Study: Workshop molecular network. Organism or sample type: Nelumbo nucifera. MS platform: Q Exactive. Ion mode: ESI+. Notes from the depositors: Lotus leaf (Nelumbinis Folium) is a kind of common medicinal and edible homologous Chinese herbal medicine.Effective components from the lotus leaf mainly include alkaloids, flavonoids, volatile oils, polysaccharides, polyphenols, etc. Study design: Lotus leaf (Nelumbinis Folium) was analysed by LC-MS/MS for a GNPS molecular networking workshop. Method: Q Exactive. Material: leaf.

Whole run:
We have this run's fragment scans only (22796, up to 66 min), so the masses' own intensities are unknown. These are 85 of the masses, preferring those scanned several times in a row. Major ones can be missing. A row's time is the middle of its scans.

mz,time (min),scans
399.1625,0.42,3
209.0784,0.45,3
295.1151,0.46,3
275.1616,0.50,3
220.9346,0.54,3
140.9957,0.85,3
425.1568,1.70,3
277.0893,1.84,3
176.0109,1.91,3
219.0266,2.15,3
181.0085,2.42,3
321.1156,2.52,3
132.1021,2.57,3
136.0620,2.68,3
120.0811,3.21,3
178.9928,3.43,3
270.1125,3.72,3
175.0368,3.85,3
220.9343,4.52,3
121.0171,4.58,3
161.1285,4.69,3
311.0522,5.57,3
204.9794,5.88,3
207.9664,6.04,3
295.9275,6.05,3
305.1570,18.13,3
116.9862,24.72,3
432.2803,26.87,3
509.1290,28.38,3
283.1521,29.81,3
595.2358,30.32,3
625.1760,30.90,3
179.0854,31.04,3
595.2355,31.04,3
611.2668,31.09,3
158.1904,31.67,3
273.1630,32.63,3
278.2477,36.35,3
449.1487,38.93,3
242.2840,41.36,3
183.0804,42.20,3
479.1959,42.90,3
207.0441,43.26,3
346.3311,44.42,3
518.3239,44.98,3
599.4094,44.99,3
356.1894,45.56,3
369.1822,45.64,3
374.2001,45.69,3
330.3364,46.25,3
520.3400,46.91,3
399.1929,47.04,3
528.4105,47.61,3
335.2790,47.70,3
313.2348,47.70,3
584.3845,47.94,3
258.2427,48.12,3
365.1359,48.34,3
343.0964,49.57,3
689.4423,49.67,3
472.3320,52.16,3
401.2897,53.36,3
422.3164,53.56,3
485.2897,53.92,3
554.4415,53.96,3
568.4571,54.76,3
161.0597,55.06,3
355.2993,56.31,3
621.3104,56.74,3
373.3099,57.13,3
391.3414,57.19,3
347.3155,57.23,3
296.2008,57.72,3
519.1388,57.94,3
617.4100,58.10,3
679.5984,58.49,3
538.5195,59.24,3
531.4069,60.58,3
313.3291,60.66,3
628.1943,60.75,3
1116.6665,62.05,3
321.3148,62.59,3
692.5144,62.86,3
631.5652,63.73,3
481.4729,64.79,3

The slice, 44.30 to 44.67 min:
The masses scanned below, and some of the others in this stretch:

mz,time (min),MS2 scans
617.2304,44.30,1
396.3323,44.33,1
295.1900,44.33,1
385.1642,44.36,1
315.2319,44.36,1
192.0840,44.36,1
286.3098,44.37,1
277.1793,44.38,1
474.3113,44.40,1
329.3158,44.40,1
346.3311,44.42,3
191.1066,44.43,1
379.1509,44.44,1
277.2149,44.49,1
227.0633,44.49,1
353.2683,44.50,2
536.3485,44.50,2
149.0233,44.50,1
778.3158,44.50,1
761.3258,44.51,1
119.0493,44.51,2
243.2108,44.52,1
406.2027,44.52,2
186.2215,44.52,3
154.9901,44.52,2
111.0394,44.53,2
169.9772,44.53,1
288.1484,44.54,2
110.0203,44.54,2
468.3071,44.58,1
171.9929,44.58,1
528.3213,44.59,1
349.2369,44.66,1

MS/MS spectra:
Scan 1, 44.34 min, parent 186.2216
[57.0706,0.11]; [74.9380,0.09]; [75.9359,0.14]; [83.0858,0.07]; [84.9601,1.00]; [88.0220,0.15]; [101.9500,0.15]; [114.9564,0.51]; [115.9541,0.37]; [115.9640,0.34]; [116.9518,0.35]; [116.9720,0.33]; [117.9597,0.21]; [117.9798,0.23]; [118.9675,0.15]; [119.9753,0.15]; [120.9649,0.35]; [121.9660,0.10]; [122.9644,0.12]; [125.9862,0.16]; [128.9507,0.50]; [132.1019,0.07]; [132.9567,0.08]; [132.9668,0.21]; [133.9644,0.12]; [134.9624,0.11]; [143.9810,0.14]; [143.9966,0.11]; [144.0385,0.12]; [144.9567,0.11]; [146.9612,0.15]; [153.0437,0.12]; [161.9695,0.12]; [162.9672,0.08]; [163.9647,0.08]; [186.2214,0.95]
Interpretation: Likely inorganic or metal-containing ion.

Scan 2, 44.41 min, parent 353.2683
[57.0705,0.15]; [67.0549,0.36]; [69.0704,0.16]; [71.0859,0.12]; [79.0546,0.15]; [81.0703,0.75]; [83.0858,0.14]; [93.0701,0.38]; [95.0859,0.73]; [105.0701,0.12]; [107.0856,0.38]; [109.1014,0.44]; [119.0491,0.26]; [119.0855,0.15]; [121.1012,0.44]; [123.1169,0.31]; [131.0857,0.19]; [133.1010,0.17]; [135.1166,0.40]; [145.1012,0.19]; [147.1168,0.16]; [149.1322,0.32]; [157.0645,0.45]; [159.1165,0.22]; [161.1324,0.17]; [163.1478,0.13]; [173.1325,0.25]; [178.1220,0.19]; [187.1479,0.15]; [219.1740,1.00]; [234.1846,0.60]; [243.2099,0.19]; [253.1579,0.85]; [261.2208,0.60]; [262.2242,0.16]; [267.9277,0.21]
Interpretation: Tentatively the lipid MG 18:3 (C21H36O4, [M+H]+).
Peaks:
- 57.0705 C4H9+
- 67.0549 C5H7+
- 69.0704 C5H9+
- 71.0859 C5H11+
- 79.0546 C6H7+
- 81.0703 C6H9+
- 83.0858 C6H11+
- 93.0701 C7H9+
- 95.0859 C7H11+
- 105.0701 C8H9+
- 107.0856 C8H11+
- 109.1014 C8H13+
- 119.0491 C8H7O+
- 119.0855 C9H11+
- 121.1012 C9H13+
- 123.1169 C9H15+
- 131.0857 C10H11+
- 133.1010 C10H13+
- 135.1166 C10H15+
- 145.1012 C11H13+
- 147.1168 C11H15+
- 149.1322 C11H17+
- 157.0645 C11H9O+
- 159.1165 C12H15+
- 161.1324 C12H17+
- 163.1478 C12H19+
- 173.1325 C13H17+
- 187.1479 C14H19+
- 219.1740 C15H23O+
- 261.2208 C18H29O+ (loss of C3H8O3)

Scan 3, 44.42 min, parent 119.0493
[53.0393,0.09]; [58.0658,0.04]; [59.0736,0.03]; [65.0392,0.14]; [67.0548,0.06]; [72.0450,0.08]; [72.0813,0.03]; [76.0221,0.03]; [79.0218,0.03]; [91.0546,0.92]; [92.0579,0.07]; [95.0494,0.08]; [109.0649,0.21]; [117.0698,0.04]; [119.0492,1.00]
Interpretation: The ion is C8H7O+.
Peaks:
- 53.0393 C4H5+ (loss of C4H2O)
- 65.0392 C5H5+ (loss of C3H2O)
- 91.0546 C7H7+ (loss of CO)
- 119.0492 C8H7O+ precursor

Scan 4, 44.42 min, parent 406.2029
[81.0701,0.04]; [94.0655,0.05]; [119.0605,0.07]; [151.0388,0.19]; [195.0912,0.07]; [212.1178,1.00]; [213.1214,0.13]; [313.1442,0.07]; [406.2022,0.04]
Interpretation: The ion is C26H24N5+. Class: Benzene and substituted derivatives.
Peaks:
- 94.0655 C6H8N+
- 119.0605 C7H7N2+
- 195.0912 C13H11N2+
- 212.1178 C13H14N3+
- 313.1442 C20H17N4+ (loss of C6H7N)
- 406.2022 C26H24N5+ precursor

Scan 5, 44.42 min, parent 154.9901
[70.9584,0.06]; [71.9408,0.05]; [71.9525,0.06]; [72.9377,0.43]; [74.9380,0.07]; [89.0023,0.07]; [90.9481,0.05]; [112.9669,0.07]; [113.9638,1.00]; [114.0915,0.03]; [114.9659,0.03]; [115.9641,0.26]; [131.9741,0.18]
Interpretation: Likely inorganic or metal-containing ion.

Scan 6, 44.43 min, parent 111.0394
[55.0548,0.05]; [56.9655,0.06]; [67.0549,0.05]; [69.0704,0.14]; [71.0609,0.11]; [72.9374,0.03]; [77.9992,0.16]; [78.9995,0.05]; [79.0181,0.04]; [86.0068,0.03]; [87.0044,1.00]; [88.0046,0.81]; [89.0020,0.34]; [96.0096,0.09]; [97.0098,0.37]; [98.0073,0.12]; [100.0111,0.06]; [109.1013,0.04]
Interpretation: No confident formula. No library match.

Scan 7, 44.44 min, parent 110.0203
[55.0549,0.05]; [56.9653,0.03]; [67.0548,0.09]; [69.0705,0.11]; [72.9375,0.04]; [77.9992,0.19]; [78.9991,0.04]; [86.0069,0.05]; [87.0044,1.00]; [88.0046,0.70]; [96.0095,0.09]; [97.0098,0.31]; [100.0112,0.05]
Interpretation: Likely inorganic or metal-containing ion.

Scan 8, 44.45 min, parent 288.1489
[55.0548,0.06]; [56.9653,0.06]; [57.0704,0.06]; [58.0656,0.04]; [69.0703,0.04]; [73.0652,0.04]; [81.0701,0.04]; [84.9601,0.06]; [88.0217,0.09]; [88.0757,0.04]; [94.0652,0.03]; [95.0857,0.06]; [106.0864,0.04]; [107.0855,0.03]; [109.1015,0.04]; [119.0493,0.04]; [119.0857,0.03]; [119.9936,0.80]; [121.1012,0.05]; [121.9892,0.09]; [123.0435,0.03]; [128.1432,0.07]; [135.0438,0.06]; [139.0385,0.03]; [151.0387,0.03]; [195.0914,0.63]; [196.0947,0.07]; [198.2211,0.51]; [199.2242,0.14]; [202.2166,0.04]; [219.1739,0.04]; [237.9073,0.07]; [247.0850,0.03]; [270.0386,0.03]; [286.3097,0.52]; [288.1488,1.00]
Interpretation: C19H18N3+; most likely C19H17N3 as [M+H]+. No structure assigned. Some main peaks are unassigned, so the spectrum may be mixed.

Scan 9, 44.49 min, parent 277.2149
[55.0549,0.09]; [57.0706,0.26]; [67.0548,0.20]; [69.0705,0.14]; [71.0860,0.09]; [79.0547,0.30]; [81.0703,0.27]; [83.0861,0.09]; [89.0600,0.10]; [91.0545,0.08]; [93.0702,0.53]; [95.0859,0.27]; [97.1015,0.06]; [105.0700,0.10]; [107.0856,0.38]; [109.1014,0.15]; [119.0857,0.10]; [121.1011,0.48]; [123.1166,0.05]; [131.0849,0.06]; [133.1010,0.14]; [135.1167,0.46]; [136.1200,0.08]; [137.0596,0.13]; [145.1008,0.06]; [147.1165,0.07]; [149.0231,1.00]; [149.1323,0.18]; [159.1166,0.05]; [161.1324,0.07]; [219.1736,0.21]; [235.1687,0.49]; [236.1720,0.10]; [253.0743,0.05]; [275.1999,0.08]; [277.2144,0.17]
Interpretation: The ion is C18H29O2+. Class: Fatty Acyls.
Peaks:
- 55.0549 C4H7+
- 57.0706 C4H9+
- 67.0548 C5H7+
- 69.0705 C5H9+
- 71.0860 C5H11+
- 79.0547 C6H7+
- 81.0703 C6H9+
- 83.0861 C6H11+
- 91.0545 C7H7+
- 93.0702 C7H9+
- 95.0859 C7H11+
- 97.1015 C7H13+
- 105.0700 C8H9+
- 107.0856 C8H11+
- 109.1014 C8H13+
- 119.0857 C9H11+
- 121.1011 C9H13+
- 123.1166 C9H15+
- 131.0849 C10H11+
- 133.1010 C10H13+
- 135.1167 C10H15+
- 137.0596 C8H9O2+
- 145.1008 C11H13+
- 147.1165 C11H15+
- 149.1323 C11H17+
- 159.1166 C12H15+
- 161.1324 C12H17+
- 219.1736 C15H23O+ (loss of C3H6O)
- 235.1687 C15H23O2+ (loss of C3H6)
- 277.2144 C18H29O2+ precursor

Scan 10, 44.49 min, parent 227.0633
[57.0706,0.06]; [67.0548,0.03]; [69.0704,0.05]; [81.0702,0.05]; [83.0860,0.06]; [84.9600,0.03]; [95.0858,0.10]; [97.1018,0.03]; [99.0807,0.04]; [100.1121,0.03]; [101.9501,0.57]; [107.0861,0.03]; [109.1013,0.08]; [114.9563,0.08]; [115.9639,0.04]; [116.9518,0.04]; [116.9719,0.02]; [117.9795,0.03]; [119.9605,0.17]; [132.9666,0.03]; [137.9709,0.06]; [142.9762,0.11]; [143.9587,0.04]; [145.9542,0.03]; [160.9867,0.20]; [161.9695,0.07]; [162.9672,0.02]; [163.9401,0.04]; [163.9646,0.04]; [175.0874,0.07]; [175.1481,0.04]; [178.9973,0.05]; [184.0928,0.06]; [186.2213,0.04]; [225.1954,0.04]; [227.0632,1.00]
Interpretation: No confident formula. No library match.

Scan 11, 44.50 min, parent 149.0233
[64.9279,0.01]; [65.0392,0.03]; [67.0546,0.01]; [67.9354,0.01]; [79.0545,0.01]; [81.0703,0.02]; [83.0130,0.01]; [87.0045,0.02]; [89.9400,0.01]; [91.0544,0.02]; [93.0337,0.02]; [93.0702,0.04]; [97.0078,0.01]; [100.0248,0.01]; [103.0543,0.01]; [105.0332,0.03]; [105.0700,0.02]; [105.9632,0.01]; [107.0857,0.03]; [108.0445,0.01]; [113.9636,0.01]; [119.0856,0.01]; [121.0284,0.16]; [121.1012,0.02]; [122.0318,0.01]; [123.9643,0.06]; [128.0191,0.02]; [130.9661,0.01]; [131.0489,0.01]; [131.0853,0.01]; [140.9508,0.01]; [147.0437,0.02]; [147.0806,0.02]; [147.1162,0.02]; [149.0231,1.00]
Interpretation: The ion is C8H5O3+.

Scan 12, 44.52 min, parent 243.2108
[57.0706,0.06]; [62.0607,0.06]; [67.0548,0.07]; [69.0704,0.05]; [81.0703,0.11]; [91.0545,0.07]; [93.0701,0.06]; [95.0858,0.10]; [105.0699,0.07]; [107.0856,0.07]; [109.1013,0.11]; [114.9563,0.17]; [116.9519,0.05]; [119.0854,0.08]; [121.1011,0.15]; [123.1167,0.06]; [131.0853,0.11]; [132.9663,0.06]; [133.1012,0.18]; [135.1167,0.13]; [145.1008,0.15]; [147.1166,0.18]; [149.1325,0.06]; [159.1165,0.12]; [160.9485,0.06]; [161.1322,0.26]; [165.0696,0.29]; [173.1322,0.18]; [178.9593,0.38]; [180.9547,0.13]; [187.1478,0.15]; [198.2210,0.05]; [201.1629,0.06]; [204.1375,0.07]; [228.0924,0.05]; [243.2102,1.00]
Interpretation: Best ion formula, uncertain: C18H27+.
Peaks:
- 57.0706 C4H9+
- 67.0548 C5H7+
- 69.0704 C5H9+
- 81.0703 C6H9+
- 91.0545 C7H7+
- 93.0701 C7H9+
- 95.0858 C7H11+
- 105.0699 C8H9+
- 107.0856 C8H11+
- 109.1013 C8H13+
- 119.0854 C9H11+
- 121.1011 C9H13+
- 123.1167 C9H15+
- 131.0853 C10H11+
- 133.1012 C10H13+
- 135.1167 C10H15+
- 145.1008 C11H13+ (loss of C7H14)
- 147.1166 C11H15+ (loss of C7H12)
- 149.1325 C11H17+ (loss of C7H10)
- 159.1165 C12H15+ (loss of C6H12)
- 161.1322 C12H17+ (loss of C6H10)
- 173.1322 C13H17+ (loss of C5H10)
- 187.1478 C14H19+ (loss of C4H8)
- 243.2102 C18H27+ precursor
Chance of each structure for C18H26 [M+H]+:
- CC12CC=C3C4CC=CCC4CCC3C1CCC2 0.14
- C=C1C=C2CCC3CCCC2(C3C)C2C1C2(C)C 0.05
- none of these 0.81

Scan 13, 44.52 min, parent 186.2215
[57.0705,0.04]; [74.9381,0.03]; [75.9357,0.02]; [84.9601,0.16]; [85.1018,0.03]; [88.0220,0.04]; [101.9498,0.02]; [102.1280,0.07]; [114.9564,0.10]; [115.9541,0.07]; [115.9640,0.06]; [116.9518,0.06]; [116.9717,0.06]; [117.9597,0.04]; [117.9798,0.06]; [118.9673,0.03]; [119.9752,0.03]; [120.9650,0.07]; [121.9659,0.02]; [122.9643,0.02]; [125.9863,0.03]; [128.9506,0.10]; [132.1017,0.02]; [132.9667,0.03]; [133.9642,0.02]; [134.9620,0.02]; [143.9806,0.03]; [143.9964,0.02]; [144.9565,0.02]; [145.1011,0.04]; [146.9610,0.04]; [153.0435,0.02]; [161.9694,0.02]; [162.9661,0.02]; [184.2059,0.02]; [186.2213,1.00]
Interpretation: Likely inorganic or metal-containing ion.

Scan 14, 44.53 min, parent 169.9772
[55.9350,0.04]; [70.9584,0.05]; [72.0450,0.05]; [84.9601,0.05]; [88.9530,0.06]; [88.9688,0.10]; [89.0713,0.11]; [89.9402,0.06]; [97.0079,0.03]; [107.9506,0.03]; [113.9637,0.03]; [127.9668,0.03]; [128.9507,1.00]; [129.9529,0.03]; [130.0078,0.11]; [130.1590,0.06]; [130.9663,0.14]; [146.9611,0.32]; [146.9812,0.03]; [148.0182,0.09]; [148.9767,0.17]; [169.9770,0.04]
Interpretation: Likely inorganic or metal-containing ion.

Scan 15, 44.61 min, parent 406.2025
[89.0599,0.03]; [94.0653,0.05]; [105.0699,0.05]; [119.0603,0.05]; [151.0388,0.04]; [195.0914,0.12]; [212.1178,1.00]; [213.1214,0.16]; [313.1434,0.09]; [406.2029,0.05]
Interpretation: The ion is C26H24N5+. Class: Benzene and substituted derivatives.
Peaks:
- 94.0653 C6H8N+
- 105.0699 C8H9+
- 119.0603 C7H7N2+
- 195.0914 C13H11N2+
- 212.1178 C13H14N3+
- 406.2029 C26H24N5+ precursor

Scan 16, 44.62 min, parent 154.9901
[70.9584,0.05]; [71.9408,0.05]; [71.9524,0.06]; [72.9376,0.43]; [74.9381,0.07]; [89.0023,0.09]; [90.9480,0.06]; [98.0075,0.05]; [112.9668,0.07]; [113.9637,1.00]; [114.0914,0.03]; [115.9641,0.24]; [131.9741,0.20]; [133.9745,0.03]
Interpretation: Likely inorganic or metal-containing ion.

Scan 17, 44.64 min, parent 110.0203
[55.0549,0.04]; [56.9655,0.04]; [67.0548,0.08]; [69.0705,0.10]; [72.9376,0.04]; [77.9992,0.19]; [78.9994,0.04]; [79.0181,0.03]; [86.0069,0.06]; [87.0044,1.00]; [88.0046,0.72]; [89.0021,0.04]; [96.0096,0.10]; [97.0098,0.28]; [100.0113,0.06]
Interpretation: Likely inorganic or metal-containing ion.

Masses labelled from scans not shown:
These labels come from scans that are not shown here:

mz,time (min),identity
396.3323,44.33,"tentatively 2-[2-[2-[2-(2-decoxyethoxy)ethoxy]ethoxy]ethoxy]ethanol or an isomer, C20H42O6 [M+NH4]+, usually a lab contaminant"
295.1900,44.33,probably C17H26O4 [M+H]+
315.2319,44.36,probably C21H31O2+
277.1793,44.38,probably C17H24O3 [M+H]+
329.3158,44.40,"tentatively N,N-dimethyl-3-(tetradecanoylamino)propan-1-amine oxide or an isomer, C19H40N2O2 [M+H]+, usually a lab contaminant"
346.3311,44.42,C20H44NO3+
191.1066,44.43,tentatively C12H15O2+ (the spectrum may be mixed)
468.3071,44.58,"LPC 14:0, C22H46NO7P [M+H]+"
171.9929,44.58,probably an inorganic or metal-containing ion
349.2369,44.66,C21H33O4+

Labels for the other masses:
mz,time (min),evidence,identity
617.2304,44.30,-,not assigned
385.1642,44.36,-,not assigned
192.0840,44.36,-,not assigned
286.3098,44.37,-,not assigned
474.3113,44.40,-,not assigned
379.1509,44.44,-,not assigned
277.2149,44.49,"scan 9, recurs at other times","C18H29O2+ (perhaps background, or a peak's tail)"
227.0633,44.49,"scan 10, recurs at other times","not assigned (perhaps background, or a peak's tail)"
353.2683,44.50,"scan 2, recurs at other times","tentatively MG 18:3, C21H36O4 [M+H]+ (perhaps background, or a peak's tail)"
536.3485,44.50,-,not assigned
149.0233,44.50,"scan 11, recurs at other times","probably C8H5O3+ (perhaps background, or a peak's tail)"
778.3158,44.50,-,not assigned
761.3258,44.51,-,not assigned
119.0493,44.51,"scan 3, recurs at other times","C8H7O+ (perhaps background, or a peak's tail)"
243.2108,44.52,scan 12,tentatively C18H27+
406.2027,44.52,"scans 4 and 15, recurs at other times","C26H24N5+ (perhaps background, or a peak's tail)"
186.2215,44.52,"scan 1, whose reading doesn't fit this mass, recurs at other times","not assigned (perhaps background, or a peak's tail)"
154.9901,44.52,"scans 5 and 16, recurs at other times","probably an inorganic or metal-containing ion (perhaps background, or a peak's tail)"
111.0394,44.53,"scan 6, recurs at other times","not assigned (perhaps background, or a peak's tail)"
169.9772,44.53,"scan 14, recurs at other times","probably an inorganic or metal-containing ion (perhaps background, or a peak's tail)"
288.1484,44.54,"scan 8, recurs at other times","probably C19H17N3 [M+H]+ (the spectrum may be mixed) (perhaps background, or a peak's tail)"
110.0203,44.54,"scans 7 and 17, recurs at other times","probably an inorganic or metal-containing ion (perhaps background, or a peak's tail)"
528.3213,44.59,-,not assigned